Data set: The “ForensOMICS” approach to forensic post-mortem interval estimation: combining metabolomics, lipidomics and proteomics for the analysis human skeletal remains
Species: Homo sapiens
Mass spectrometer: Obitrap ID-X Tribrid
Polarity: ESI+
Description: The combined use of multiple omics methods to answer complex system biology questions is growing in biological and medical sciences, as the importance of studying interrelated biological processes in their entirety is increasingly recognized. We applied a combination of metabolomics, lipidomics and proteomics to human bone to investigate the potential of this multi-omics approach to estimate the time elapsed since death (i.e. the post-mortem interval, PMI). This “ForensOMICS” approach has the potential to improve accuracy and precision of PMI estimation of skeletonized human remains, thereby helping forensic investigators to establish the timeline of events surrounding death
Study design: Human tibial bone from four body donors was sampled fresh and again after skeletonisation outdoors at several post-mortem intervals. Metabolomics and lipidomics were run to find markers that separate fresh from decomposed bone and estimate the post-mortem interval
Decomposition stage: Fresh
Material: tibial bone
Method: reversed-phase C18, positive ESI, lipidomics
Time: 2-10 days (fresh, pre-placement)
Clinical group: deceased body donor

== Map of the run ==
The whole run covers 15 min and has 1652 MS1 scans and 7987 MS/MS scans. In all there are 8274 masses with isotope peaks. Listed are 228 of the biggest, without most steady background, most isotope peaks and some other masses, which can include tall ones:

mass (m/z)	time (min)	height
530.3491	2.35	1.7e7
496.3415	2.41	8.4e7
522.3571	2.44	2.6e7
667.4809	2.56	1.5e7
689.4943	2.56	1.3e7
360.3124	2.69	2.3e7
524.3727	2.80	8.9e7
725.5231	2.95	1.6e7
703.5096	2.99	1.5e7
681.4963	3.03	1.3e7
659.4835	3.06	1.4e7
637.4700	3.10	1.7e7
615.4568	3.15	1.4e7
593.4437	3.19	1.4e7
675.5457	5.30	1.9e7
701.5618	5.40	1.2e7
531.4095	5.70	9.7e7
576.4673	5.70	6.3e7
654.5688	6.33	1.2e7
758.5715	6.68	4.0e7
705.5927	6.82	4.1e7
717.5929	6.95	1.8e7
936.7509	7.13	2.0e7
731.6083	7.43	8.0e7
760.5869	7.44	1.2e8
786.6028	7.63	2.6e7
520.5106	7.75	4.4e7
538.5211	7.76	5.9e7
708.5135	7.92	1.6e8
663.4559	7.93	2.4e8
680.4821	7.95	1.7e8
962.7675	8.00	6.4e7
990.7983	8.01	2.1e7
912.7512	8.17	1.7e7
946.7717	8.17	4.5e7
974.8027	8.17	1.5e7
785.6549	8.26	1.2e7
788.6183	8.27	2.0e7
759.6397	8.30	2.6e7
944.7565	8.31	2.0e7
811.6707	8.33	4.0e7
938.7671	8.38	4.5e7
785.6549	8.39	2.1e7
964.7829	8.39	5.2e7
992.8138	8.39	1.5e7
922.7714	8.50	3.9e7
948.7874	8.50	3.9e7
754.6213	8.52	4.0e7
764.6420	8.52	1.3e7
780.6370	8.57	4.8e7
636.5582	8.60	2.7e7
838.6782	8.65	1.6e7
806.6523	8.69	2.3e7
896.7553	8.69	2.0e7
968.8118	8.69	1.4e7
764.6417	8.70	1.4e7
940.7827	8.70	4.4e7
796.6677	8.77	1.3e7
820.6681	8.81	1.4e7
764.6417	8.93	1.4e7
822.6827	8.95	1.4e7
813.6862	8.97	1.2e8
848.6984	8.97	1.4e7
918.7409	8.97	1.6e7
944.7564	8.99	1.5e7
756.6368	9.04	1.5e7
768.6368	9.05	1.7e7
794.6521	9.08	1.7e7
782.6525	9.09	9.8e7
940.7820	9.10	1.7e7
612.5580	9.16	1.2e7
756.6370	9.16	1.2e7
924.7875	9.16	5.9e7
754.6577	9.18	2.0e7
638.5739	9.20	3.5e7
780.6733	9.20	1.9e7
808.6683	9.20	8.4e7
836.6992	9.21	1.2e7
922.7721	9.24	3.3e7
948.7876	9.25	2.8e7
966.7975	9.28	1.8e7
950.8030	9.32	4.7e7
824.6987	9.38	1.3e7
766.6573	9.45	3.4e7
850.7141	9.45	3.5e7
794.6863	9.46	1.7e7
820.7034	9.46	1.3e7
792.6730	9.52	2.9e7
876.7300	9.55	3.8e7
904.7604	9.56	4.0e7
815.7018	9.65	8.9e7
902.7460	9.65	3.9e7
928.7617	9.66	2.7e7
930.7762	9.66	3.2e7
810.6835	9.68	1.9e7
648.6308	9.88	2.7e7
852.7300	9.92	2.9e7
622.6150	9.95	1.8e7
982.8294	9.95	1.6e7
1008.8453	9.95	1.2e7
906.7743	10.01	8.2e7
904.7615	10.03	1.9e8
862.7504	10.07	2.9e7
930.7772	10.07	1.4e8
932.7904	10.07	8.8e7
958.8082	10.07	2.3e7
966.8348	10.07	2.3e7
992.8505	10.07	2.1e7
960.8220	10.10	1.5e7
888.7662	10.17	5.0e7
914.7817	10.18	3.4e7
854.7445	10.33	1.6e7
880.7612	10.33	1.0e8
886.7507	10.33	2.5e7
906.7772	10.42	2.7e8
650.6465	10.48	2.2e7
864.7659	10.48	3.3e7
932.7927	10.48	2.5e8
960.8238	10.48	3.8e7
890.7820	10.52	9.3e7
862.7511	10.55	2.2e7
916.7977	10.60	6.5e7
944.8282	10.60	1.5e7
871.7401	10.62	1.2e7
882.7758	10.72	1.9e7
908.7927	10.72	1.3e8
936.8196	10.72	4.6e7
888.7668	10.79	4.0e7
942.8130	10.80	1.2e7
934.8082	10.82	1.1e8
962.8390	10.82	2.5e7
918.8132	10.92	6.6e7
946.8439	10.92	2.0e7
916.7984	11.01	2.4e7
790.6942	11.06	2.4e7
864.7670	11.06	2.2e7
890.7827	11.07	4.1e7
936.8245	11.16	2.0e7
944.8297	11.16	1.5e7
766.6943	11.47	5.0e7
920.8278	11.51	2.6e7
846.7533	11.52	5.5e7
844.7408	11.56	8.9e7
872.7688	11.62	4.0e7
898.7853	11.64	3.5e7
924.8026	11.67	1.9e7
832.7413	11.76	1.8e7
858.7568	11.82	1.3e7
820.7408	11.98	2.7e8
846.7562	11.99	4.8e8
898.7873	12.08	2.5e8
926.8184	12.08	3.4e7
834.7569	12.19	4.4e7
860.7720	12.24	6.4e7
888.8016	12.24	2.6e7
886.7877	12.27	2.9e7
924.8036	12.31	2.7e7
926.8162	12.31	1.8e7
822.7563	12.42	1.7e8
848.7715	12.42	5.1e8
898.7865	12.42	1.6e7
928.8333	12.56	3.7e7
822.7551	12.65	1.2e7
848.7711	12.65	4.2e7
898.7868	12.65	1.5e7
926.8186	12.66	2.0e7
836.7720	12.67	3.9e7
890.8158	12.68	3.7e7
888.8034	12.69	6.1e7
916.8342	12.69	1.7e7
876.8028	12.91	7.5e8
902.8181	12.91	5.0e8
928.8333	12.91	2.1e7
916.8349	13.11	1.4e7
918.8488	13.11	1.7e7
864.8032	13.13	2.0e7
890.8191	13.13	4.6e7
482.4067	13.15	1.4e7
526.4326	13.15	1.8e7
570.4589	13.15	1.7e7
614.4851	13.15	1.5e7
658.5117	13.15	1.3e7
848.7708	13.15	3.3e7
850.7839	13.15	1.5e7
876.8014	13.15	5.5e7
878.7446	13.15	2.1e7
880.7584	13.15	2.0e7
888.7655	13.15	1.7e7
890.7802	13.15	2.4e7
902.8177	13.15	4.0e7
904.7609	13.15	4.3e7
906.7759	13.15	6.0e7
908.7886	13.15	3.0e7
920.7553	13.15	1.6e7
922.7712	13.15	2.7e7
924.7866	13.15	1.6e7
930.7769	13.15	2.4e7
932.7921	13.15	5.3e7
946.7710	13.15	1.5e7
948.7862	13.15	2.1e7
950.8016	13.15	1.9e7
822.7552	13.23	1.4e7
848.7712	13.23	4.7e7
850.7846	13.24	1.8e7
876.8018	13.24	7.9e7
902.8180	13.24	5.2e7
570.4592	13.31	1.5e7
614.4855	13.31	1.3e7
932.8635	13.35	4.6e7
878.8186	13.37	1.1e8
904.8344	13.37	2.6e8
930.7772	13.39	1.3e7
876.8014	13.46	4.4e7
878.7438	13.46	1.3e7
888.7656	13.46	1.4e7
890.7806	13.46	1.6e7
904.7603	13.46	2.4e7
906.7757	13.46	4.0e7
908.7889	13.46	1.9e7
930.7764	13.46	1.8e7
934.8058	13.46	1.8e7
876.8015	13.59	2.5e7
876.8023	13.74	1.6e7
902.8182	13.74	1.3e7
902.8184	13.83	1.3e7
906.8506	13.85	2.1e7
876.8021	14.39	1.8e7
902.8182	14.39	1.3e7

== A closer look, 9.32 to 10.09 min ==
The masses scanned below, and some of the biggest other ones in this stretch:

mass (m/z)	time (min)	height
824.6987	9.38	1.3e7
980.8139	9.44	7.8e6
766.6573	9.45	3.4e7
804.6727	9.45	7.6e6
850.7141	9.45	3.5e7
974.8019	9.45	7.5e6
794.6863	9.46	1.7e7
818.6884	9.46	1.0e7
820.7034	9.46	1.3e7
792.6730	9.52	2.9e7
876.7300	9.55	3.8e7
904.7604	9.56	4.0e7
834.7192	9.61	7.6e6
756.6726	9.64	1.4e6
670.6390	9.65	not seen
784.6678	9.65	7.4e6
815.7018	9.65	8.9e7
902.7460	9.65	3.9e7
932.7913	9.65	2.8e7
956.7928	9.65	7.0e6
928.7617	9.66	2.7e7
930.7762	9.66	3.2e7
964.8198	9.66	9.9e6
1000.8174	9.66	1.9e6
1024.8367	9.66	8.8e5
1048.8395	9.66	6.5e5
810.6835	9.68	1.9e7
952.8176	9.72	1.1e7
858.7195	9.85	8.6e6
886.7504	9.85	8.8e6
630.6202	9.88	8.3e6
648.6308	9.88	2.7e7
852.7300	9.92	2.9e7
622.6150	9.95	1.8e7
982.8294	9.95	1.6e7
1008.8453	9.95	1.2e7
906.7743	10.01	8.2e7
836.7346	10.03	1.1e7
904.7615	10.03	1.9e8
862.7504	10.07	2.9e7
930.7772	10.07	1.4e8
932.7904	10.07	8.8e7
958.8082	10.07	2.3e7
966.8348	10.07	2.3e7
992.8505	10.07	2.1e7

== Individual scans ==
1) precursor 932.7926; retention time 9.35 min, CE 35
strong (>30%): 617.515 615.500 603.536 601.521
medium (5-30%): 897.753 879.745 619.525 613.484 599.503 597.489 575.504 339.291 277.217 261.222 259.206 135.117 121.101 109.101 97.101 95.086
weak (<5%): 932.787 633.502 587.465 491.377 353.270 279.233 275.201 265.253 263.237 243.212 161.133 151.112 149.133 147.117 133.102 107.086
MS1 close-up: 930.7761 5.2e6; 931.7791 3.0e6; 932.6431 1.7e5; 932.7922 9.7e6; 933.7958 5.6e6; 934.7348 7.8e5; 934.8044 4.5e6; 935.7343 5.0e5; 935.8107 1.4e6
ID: Tentative composition C57H106NO8+.
Annotated peaks: 932.787 precursor | 897.753 C57H101O7+ (loss of H2O + NH3) | 879.745 C57H99O6+ (loss of 2 H2O + NH3) | 617.515 C39H69O5+ | 615.500 C39H67O5+ | 603.536 C39H71O4+ | 601.521 C39H69O4+ | 599.503 C39H67O4+ | 575.504 C37H67O4+ | 339.291 C21H39O3+ | 279.233 C18H31O2+ | 277.217 C18H29O2+ | 275.201 C18H27O2+ | 261.222 C18H29O+ | 259.206 C18H27O+ | 161.133 C12H17+ | 149.133 C11H17+ | 147.117 C11H15+ | 109.101 C8H13+ | 107.086 C8H11+ | 97.101 C7H13+ | 95.086 C7H11+

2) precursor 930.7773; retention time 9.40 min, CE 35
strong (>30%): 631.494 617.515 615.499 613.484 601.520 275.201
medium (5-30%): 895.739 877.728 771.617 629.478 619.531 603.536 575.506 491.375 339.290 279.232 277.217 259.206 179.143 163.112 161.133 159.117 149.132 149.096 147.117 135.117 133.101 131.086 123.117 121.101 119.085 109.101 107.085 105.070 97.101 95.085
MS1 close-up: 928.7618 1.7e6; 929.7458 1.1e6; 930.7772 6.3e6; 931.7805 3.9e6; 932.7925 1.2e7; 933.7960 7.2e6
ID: Tentative composition C57H104NO8+.
Annotated peaks: 895.739 C57H99O7+ (loss of H2O + NH3) | 877.728 C57H97O6+ (loss of 2 H2O + NH3) | 771.617 C48H83O7+ | 631.494 C39H67O6+ | 629.478 C39H65O6+ | 619.531 C39H71O5+ | 617.515 C39H69O5+ | 615.499 C39H67O5+ | 613.484 C39H65O5+ | 603.536 C39H71O4+ | 601.520 C39H69O4+ | 575.506 C37H67O4+ | 491.375 C30H51O5+ | 339.290 C21H39O3+ | 279.232 C18H31O2+ | 277.217 C18H29O2+ | 275.201 C18H27O2+ | 259.206 C18H27O+ | 179.143 C12H19O+ | 163.112 C11H15O+ | 161.133 C12H17+ | 159.117 C12H15+ | 149.132 C11H17+ | 149.096 C10H13O+ | 147.117 C11H15+ | 133.101 C10H13+ | 131.086 C10H11+ | 123.117 C9H15+ | 119.085 C9H11+ | 109.101 C8H13+ | 107.085 C8H11+ | 105.070 C8H9+ | 97.101 C7H13+ | 95.085 C7H11+

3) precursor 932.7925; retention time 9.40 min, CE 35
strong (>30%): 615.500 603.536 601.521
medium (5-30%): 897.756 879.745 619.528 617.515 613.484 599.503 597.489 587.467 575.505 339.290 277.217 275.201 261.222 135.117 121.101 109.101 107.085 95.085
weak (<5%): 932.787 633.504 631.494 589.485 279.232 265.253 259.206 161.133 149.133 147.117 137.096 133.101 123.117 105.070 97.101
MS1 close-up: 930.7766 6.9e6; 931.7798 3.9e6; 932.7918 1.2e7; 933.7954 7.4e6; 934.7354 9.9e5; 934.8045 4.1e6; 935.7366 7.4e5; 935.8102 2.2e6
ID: Tentative composition C57H106NO8+.
Annotated peaks: 932.787 precursor | 897.756 C57H101O7+ (loss of H2O + NH3) | 879.745 C57H99O6+ (loss of 2 H2O + NH3) | 631.494 C39H67O6+ | 619.528 C39H71O5+ | 617.515 C39H69O5+ | 615.500 C39H67O5+ | 603.536 C39H71O4+ | 601.521 C39H69O4+ | 599.503 C39H67O4+ | 587.467 C37H63O5+ | 575.505 C37H67O4+ | 339.290 C21H39O3+ | 277.217 C18H29O2+ | 275.201 C18H27O2+ | 265.253 C18H33O+ | 261.222 C18H29O+ | 259.206 C18H27O+ | 161.133 C12H17+ | 149.133 C11H17+ | 133.101 C10H13+ | 109.101 C8H13+ | 107.085 C8H11+ | 95.085 C7H11+

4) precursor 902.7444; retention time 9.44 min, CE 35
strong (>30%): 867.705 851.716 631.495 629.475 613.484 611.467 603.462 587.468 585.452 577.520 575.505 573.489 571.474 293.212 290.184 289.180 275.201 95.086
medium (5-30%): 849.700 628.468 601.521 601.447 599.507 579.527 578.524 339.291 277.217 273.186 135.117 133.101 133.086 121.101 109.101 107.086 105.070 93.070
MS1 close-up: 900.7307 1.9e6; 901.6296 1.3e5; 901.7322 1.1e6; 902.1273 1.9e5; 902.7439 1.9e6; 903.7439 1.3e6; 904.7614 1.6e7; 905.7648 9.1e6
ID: Tentative composition C55H100NO8+.
Annotated peaks: 867.705 C55H95O7+ (loss of H2O + NH3) | 849.700 C55H93O6+ (loss of 2 H2O + NH3) | 631.495 C39H67O6+ | 628.468 C39H64O6+• | 613.484 C39H65O5+ | 603.462 C37H63O6+ | 601.521 C39H69O4+ | 601.447 C37H61O6+ | 599.507 C39H67O4+ | 587.468 C37H63O5+ | 585.452 C37H61O5+ | 577.520 C37H69O4+ | 575.505 C37H67O4+ | 573.489 C37H65O4+ | 571.474 C37H63O4+ | 339.291 C21H39O3+ | 293.212 C18H29O3+ | 289.180 C18H25O3+ | 277.217 C18H29O2+ | 275.201 C18H27O2+ | 273.186 C18H25O2+ | 133.101 C10H13+ | 109.101 C8H13+ | 107.086 C8H11+ | 105.070 C8H9+ | 95.086 C7H11+ | 93.070 C7H9+

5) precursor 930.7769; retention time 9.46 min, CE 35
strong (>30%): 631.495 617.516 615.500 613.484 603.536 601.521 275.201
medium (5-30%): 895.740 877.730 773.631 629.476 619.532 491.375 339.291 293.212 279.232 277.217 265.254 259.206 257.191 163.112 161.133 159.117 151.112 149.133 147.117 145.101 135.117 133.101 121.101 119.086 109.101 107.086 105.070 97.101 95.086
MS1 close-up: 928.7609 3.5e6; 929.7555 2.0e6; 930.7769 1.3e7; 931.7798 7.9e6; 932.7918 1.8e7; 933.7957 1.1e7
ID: Tentative composition C57H104NO8+.
Annotated peaks: 895.740 C57H99O7+ (loss of H2O + NH3) | 877.730 C57H97O6+ (loss of 2 H2O + NH3) | 773.631 C48H85O7+ | 631.495 C39H67O6+ | 629.476 C39H65O6+ | 619.532 C39H71O5+ | 617.516 C39H69O5+ | 615.500 C39H67O5+ | 613.484 C39H65O5+ | 603.536 C39H71O4+ | 601.521 C39H69O4+ | 491.375 C30H51O5+ | 339.291 C21H39O3+ | 293.212 C18H29O3+ | 279.232 C18H31O2+ | 277.217 C18H29O2+ | 275.201 C18H27O2+ | 265.254 C18H33O+ | 259.206 C18H27O+ | 257.191 C18H25O+ | 163.112 C11H15O+ | 161.133 C12H17+ | 159.117 C12H15+ | 151.112 C10H15O+ | 149.133 C11H17+ | 147.117 C11H15+ | 145.101 C11H13+ | 133.101 C10H13+ | 119.086 C9H11+ | 109.101 C8H13+ | 107.086 C8H11+ | 105.070 C8H9+ | 97.101 C7H13+ | 95.086 C7H11+

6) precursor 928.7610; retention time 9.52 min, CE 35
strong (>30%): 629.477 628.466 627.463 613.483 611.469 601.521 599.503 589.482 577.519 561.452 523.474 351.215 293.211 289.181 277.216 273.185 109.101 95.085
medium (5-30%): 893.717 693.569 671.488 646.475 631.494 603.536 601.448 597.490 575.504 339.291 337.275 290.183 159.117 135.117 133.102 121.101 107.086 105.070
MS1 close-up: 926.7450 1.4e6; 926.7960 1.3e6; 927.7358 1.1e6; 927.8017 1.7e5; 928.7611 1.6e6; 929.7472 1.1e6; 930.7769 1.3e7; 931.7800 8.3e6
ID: Tentative composition C57H102NO8+.
Annotated peaks: 693.569 C42H77O7+ | 671.488 C41H67O7+ | 631.494 C39H67O6+ | 629.477 C39H65O6+ | 627.463 C39H63O6+ | 613.483 C39H65O5+ | 611.469 C39H63O5+ | 603.536 C39H71O4+ | 601.521 C39H69O4+ | 601.448 C37H61O6+ | 599.503 C39H67O4+ | 597.490 C39H65O4+ | 589.482 C37H65O5+ | 577.519 C37H69O4+ | 575.504 C37H67O4+ | 561.452 C35H61O5+ | 523.474 C33H63O4+ | 339.291 C21H39O3+ | 337.275 C21H37O3+ | 293.211 C18H29O3+ | 289.181 C18H25O3+ | 277.216 C18H29O2+ | 273.185 C18H25O2+ | 159.117 C12H15+ | 133.102 C10H13+ | 109.101 C8H13+ | 107.086 C8H11+ | 105.070 C8H9+ | 95.085 C7H11+

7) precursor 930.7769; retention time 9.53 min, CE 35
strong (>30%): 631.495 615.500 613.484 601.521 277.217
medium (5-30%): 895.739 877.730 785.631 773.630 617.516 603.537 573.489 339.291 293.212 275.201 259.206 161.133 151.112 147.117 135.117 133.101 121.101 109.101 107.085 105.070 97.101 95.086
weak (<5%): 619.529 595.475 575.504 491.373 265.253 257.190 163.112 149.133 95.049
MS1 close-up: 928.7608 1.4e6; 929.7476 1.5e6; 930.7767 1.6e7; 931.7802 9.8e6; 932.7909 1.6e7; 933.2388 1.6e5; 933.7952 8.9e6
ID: Tentative composition C57H104NO8+.
Annotated peaks: 895.739 C57H99O7+ (loss of H2O + NH3) | 877.730 C57H97O6+ (loss of 2 H2O + NH3) | 785.631 C49H85O7+ | 773.630 C48H85O7+ | 631.495 C39H67O6+ | 619.529 C39H71O5+ | 617.516 C39H69O5+ | 615.500 C39H67O5+ | 613.484 C39H65O5+ | 603.537 C39H71O4+ | 601.521 C39H69O4+ | 575.504 C37H67O4+ | 573.489 C37H65O4+ | 491.373 C30H51O5+ | 339.291 C21H39O3+ | 293.212 C18H29O3+ | 277.217 C18H29O2+ | 275.201 C18H27O2+ | 265.253 C18H33O+ | 259.206 C18H27O+ | 257.190 C18H25O+ | 163.112 C11H15O+ | 161.133 C12H17+ | 151.112 C10H15O+ | 149.133 C11H17+ | 147.117 C11H15+ | 133.101 C10H13+ | 109.101 C8H13+ | 107.085 C8H11+ | 105.070 C8H9+ | 97.101 C7H13+ | 95.086 C7H11+

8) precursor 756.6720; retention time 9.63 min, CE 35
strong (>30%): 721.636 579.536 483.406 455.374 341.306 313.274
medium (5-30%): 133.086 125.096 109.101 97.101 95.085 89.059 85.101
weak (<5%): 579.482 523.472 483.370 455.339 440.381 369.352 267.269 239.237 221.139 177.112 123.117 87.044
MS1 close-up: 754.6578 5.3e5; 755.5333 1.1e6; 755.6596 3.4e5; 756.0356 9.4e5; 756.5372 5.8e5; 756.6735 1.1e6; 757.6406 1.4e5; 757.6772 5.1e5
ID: Tentative composition C45H90NO7+. The spectrum may be mixed.
Annotated peaks: 721.636 C45H85O6+ (loss of H2O + NH3) | 579.536 C37H71O4+ | 523.472 C33H63O4+ | 483.406 C29H55O5+ | 455.374 C27H51O5+ | 341.306 C21H41O3+ | 313.274 C19H37O3+ | 239.237 C16H31O+ | 125.096 C8H13O+ | 123.117 C9H15+ | 109.101 C8H13+ | 97.101 C7H13+ | 95.085 C7H11+ | 85.101 C6H13+

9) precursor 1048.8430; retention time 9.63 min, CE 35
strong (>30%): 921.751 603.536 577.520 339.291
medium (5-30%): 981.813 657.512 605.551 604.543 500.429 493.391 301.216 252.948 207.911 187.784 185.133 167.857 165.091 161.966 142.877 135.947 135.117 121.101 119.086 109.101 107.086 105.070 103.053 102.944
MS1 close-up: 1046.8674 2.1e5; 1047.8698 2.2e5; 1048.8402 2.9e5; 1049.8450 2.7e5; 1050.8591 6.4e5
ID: Fragments with one fitting formula: 119.086 C9H11+, 109.101 C8H13+, 107.086 C8H11+, 105.070 C8H9+. Formula: undetermined. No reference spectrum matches.

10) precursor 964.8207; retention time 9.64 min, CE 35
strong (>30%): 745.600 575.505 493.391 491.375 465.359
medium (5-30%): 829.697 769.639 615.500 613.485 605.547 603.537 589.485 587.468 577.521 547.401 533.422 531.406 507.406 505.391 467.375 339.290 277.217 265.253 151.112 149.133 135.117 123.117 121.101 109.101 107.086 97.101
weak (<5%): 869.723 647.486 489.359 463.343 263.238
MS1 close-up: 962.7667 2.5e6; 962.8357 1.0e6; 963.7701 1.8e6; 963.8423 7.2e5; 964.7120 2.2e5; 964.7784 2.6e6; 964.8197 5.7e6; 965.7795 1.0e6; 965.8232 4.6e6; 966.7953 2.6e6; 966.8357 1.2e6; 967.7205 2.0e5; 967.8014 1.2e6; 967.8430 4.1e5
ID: Fragments with one fitting formula: 151.112 C10H15O+, 149.133 C11H17+, 123.117 C9H15+, 109.101 C8H13+, 107.086 C8H11+, 97.101 C7H13+. Formula: undetermined. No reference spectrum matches.

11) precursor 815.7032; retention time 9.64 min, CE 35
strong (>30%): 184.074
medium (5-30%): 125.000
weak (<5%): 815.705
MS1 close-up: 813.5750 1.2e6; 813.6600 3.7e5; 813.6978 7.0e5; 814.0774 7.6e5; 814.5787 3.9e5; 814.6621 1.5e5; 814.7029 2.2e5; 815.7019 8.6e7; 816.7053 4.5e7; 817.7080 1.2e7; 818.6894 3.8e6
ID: Ion C47H96N2O6P+, likely [M+H]+ of C47H95N2O6P; structure open. (p = 0.90). Class: Sphingolipids.
Annotated peaks: 815.705 precursor | 184.074 C5H15NO4P+ | 125.000 C2H6O4P+

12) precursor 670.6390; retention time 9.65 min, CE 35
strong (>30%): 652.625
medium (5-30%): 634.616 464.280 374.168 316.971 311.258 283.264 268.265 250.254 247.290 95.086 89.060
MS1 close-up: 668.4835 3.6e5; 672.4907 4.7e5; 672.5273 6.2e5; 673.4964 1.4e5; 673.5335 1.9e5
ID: Probably Cer 41:0;O4, C41H83NO5, as [M+H]+. This scan alone may not settle the call. (p = 0.82).
Annotated peaks: 652.625 C41H82NO4+ (loss of H2O) | 634.616 C41H80NO3+ (loss of 2 H2O) | 311.258 C19H35O3+ | 283.264 C18H35O2+ | 268.265 C17H34NO+ | 250.254 C17H32N+ | 95.086 C7H11+

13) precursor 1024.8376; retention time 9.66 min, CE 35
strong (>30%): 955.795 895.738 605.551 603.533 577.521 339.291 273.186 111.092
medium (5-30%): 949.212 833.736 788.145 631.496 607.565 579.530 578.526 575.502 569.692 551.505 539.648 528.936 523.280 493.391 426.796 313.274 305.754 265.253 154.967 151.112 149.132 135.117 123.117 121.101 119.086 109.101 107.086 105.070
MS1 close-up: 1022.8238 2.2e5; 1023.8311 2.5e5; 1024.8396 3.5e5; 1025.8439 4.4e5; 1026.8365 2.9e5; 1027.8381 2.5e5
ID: Tentative composition C67H110NO6+. (p = 0.56).
Annotated peaks: 955.795 C63H105NO5+• | 833.736 C56H97O4+ | 607.565 C39H75O4+ | 605.551 C39H73O4+ | 603.533 C39H71O4+ | 577.521 C37H69O4+ | 575.502 C37H67O4+ | 339.291 C21H39O3+ | 313.274 C19H37O3+ | 273.186 C18H25O2+ | 265.253 C18H33O+ | 151.112 C10H15O+ | 149.132 C11H17+ | 123.117 C9H15+ | 119.086 C9H11+ | 109.101 C8H13+ | 107.086 C8H11+ | 105.070 C8H9+

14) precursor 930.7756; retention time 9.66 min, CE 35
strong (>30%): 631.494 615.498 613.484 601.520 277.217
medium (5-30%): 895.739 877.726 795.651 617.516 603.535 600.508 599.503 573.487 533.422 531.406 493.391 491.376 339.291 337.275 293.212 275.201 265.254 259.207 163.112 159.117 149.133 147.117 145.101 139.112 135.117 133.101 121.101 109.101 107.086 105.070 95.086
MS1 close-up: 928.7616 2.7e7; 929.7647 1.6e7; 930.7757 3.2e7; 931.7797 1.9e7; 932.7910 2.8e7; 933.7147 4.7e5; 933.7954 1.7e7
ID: Tentative composition C57H104NO8+.
Annotated peaks: 895.739 C57H99O7+ (loss of H2O + NH3) | 877.726 C57H97O6+ (loss of 2 H2O + NH3) | 631.494 C39H67O6+ | 617.516 C39H69O5+ | 615.498 C39H67O5+ | 613.484 C39H65O5+ | 603.535 C39H71O4+ | 601.520 C39H69O4+ | 599.503 C39H67O4+ | 573.487 C37H65O4+ | 533.422 C33H57O5+ | 531.406 C33H55O5+ | 493.391 C30H53O5+ | 491.376 C33H49NO2+• | 339.291 C21H39O3+ | 337.275 C21H37O3+ | 293.212 C18H29O3+ | 277.217 C18H29O2+ | 275.201 C18H27O2+ | 265.254 C18H33O+ | 259.207 C18H27O+ | 163.112 C11H15O+ | 159.117 C12H15+ | 149.133 C11H17+ | 147.117 C11H15+ | 145.101 C11H13+ | 139.112 C9H15O+ | 133.101 C10H13+ | 109.101 C8H13+ | 107.086 C8H11+ | 105.070 C8H9+ | 95.086 C7H11+

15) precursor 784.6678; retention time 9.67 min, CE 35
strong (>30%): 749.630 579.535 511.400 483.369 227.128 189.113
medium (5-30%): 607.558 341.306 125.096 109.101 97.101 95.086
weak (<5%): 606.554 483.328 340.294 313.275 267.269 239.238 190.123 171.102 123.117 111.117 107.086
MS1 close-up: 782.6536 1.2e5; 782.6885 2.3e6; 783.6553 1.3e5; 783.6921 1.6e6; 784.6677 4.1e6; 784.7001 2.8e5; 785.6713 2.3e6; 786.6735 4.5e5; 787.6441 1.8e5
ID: Tentative composition C46H90NO8+.
Annotated peaks: 749.630 C46H85O7+ (loss of H2O + NH3) | 579.535 C37H71O4+ | 511.400 C30H55O6+ | 483.369 C28H51O6+ | 341.306 C21H41O3+ | 313.275 C19H37O3+ | 239.238 C16H31O+ | 227.128 C12H19O4+ | 189.113 C9H17O4+ | 171.102 C9H15O3+ | 125.096 C8H13O+ | 109.101 C8H13+ | 107.086 C8H11+ | 97.101 C7H13+ | 95.086 C7H11+

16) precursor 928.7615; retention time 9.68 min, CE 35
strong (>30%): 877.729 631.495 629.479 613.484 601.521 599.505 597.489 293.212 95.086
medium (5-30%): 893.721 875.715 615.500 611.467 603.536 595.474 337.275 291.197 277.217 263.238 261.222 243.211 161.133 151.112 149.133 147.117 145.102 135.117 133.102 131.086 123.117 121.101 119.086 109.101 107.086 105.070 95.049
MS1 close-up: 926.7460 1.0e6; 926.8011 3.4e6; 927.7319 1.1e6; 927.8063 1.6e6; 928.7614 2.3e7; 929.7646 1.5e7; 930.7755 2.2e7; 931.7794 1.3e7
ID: Ion C57H102NO8+, likely [M+NH4]+ of C57H98O8; structure open. (p = 0.87). Class: Glycerolipids.
Annotated peaks: 893.721 C57H97O7+ (loss of H2O + NH3) | 875.715 C57H95O6+ (loss of 2 H2O + NH3) | 631.495 C39H67O6+ | 629.479 C39H65O6+ | 615.500 C39H67O5+ | 613.484 C39H65O5+ | 611.467 C39H63O5+ | 603.536 C39H71O4+ | 601.521 C39H69O4+ | 599.505 C39H67O4+ | 597.489 C39H65O4+ | 595.474 C39H63O4+ | 337.275 C21H37O3+ | 293.212 C18H29O3+ | 291.197 C18H27O3+ | 277.217 C18H29O2+ | 263.238 C18H31O+ | 261.222 C18H29O+ | 243.211 C18H27+ | 161.133 C12H17+ | 151.112 C10H15O+ | 149.133 C11H17+ | 147.117 C11H15+ | 145.102 C11H13+ | 133.102 C10H13+ | 131.086 C10H11+ | 123.117 C9H15+ | 119.086 C9H11+ | 109.101 C8H13+ | 107.086 C8H11+ | 105.070 C8H9+ | 95.086 C7H11+ | 95.049 C6H7O+

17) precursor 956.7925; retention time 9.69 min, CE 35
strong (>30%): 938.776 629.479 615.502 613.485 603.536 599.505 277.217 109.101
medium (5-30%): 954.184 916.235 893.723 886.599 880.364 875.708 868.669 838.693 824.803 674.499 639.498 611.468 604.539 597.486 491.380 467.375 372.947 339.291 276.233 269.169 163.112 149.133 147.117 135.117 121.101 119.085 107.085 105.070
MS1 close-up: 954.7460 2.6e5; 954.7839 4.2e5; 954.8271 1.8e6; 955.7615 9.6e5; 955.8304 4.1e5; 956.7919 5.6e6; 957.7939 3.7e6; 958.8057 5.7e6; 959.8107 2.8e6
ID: Ion C59H106NO8+, likely [M+NH4]+ of C59H102O8; structure open. (p = 0.87).
Annotated peaks: 893.723 C57H97O7+ | 838.693 C53H92NO6+ | 674.499 C40H68NO7+ | 639.498 C41H67O5+ | 629.479 C39H65O6+ | 613.485 C39H65O5+ | 611.468 C39H63O5+ | 603.536 C39H71O4+ | 599.505 C39H67O4+ | 597.486 C39H65O4+ | 467.375 C28H51O5+ | 339.291 C21H39O3+ | 277.217 C18H29O2+ | 276.233 C18H30NO+ | 163.112 C11H15O+ | 149.133 C11H17+ | 147.117 C11H15+ | 119.085 C9H11+ | 109.101 C8H13+ | 107.085 C8H11+ | 105.070 C8H9+

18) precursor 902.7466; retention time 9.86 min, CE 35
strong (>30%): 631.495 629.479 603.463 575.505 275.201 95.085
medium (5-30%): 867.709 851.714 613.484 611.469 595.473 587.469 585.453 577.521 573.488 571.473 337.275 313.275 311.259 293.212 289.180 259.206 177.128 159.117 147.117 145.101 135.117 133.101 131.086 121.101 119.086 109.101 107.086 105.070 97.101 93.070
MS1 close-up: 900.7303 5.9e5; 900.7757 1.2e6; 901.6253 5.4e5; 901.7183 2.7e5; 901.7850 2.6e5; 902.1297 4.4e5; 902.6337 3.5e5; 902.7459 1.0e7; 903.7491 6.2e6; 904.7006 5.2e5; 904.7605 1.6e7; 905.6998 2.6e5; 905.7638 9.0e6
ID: Tentative composition C55H100NO8+.
Annotated peaks: 867.709 C55H95O7+ (loss of H2O + NH3) | 631.495 C39H67O6+ | 629.479 C39H65O6+ | 613.484 C39H65O5+ | 603.463 C37H63O6+ | 587.469 C37H63O5+ | 585.453 C37H61O5+ | 577.521 C37H69O4+ | 575.505 C37H67O4+ | 573.488 C37H65O4+ | 571.473 C37H63O4+ | 337.275 C21H37O3+ | 313.275 C19H37O3+ | 311.259 C19H35O3+ | 293.212 C18H29O3+ | 289.180 C18H25O3+ | 275.201 C18H27O2+ | 259.206 C18H27O+ | 177.128 C12H17O+ | 159.117 C12H15+ | 147.117 C11H15+ | 145.101 C11H13+ | 133.101 C10H13+ | 131.086 C10H11+ | 119.086 C9H11+ | 109.101 C8H13+ | 107.086 C8H11+ | 105.070 C8H9+ | 97.101 C7H13+ | 95.085 C7H11+ | 93.070 C7H9+

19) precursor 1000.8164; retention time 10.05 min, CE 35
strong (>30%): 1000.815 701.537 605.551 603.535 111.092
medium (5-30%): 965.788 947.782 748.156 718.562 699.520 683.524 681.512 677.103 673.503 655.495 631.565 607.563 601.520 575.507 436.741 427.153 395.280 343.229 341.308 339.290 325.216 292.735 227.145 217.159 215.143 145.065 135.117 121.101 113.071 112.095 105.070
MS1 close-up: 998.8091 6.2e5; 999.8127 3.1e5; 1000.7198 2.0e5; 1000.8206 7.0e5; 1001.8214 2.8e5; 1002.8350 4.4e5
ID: Fragments with one fitting formula: 113.071 C5H9N2O+, 111.092 C6H11N2+, 105.070 C8H9+. Formula: undetermined. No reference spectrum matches.

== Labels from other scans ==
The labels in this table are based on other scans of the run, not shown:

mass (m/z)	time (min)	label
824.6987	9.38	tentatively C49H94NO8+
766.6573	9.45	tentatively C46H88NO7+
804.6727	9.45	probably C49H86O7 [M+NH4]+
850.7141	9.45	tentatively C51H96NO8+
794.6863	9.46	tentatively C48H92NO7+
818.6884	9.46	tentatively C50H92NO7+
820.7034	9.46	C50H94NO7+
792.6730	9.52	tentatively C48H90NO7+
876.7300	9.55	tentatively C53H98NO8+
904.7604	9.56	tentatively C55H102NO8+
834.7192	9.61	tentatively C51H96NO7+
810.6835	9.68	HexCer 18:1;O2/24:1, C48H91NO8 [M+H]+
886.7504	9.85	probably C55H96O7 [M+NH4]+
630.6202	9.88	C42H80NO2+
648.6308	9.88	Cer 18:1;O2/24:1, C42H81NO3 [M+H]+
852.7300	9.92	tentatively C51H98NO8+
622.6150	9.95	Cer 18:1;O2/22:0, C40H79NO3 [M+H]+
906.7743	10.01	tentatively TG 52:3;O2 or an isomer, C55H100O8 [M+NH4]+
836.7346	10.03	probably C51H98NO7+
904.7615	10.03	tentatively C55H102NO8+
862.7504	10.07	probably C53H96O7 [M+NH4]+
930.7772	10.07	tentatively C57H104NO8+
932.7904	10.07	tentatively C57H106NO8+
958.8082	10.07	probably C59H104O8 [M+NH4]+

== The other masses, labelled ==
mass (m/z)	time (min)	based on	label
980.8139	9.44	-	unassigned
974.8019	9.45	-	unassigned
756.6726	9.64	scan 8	tentatively C45H90NO7+ (the spectrum may be mixed)
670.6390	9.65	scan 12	likely Cer 41:0;O4, C41H83NO5 [M+H]+ (not in the survey scan, so doubtful)
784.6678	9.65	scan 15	tentatively C46H90NO8+
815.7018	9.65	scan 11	probably C47H95N2O6P [M+H]+
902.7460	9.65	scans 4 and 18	tentatively C55H100NO8+
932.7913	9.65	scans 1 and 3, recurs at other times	tentatively C57H106NO8+ (perhaps background, or a peak's tail)
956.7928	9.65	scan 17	probably C59H102O8 [M+NH4]+
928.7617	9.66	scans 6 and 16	probably C57H98O8 [M+NH4]+
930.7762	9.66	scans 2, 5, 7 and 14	tentatively C57H104NO8+
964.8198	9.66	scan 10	unassigned
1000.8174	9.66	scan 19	unassigned
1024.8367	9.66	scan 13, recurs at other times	tentatively C67H110NO6+ (perhaps background, or a peak's tail)
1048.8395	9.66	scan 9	unassigned
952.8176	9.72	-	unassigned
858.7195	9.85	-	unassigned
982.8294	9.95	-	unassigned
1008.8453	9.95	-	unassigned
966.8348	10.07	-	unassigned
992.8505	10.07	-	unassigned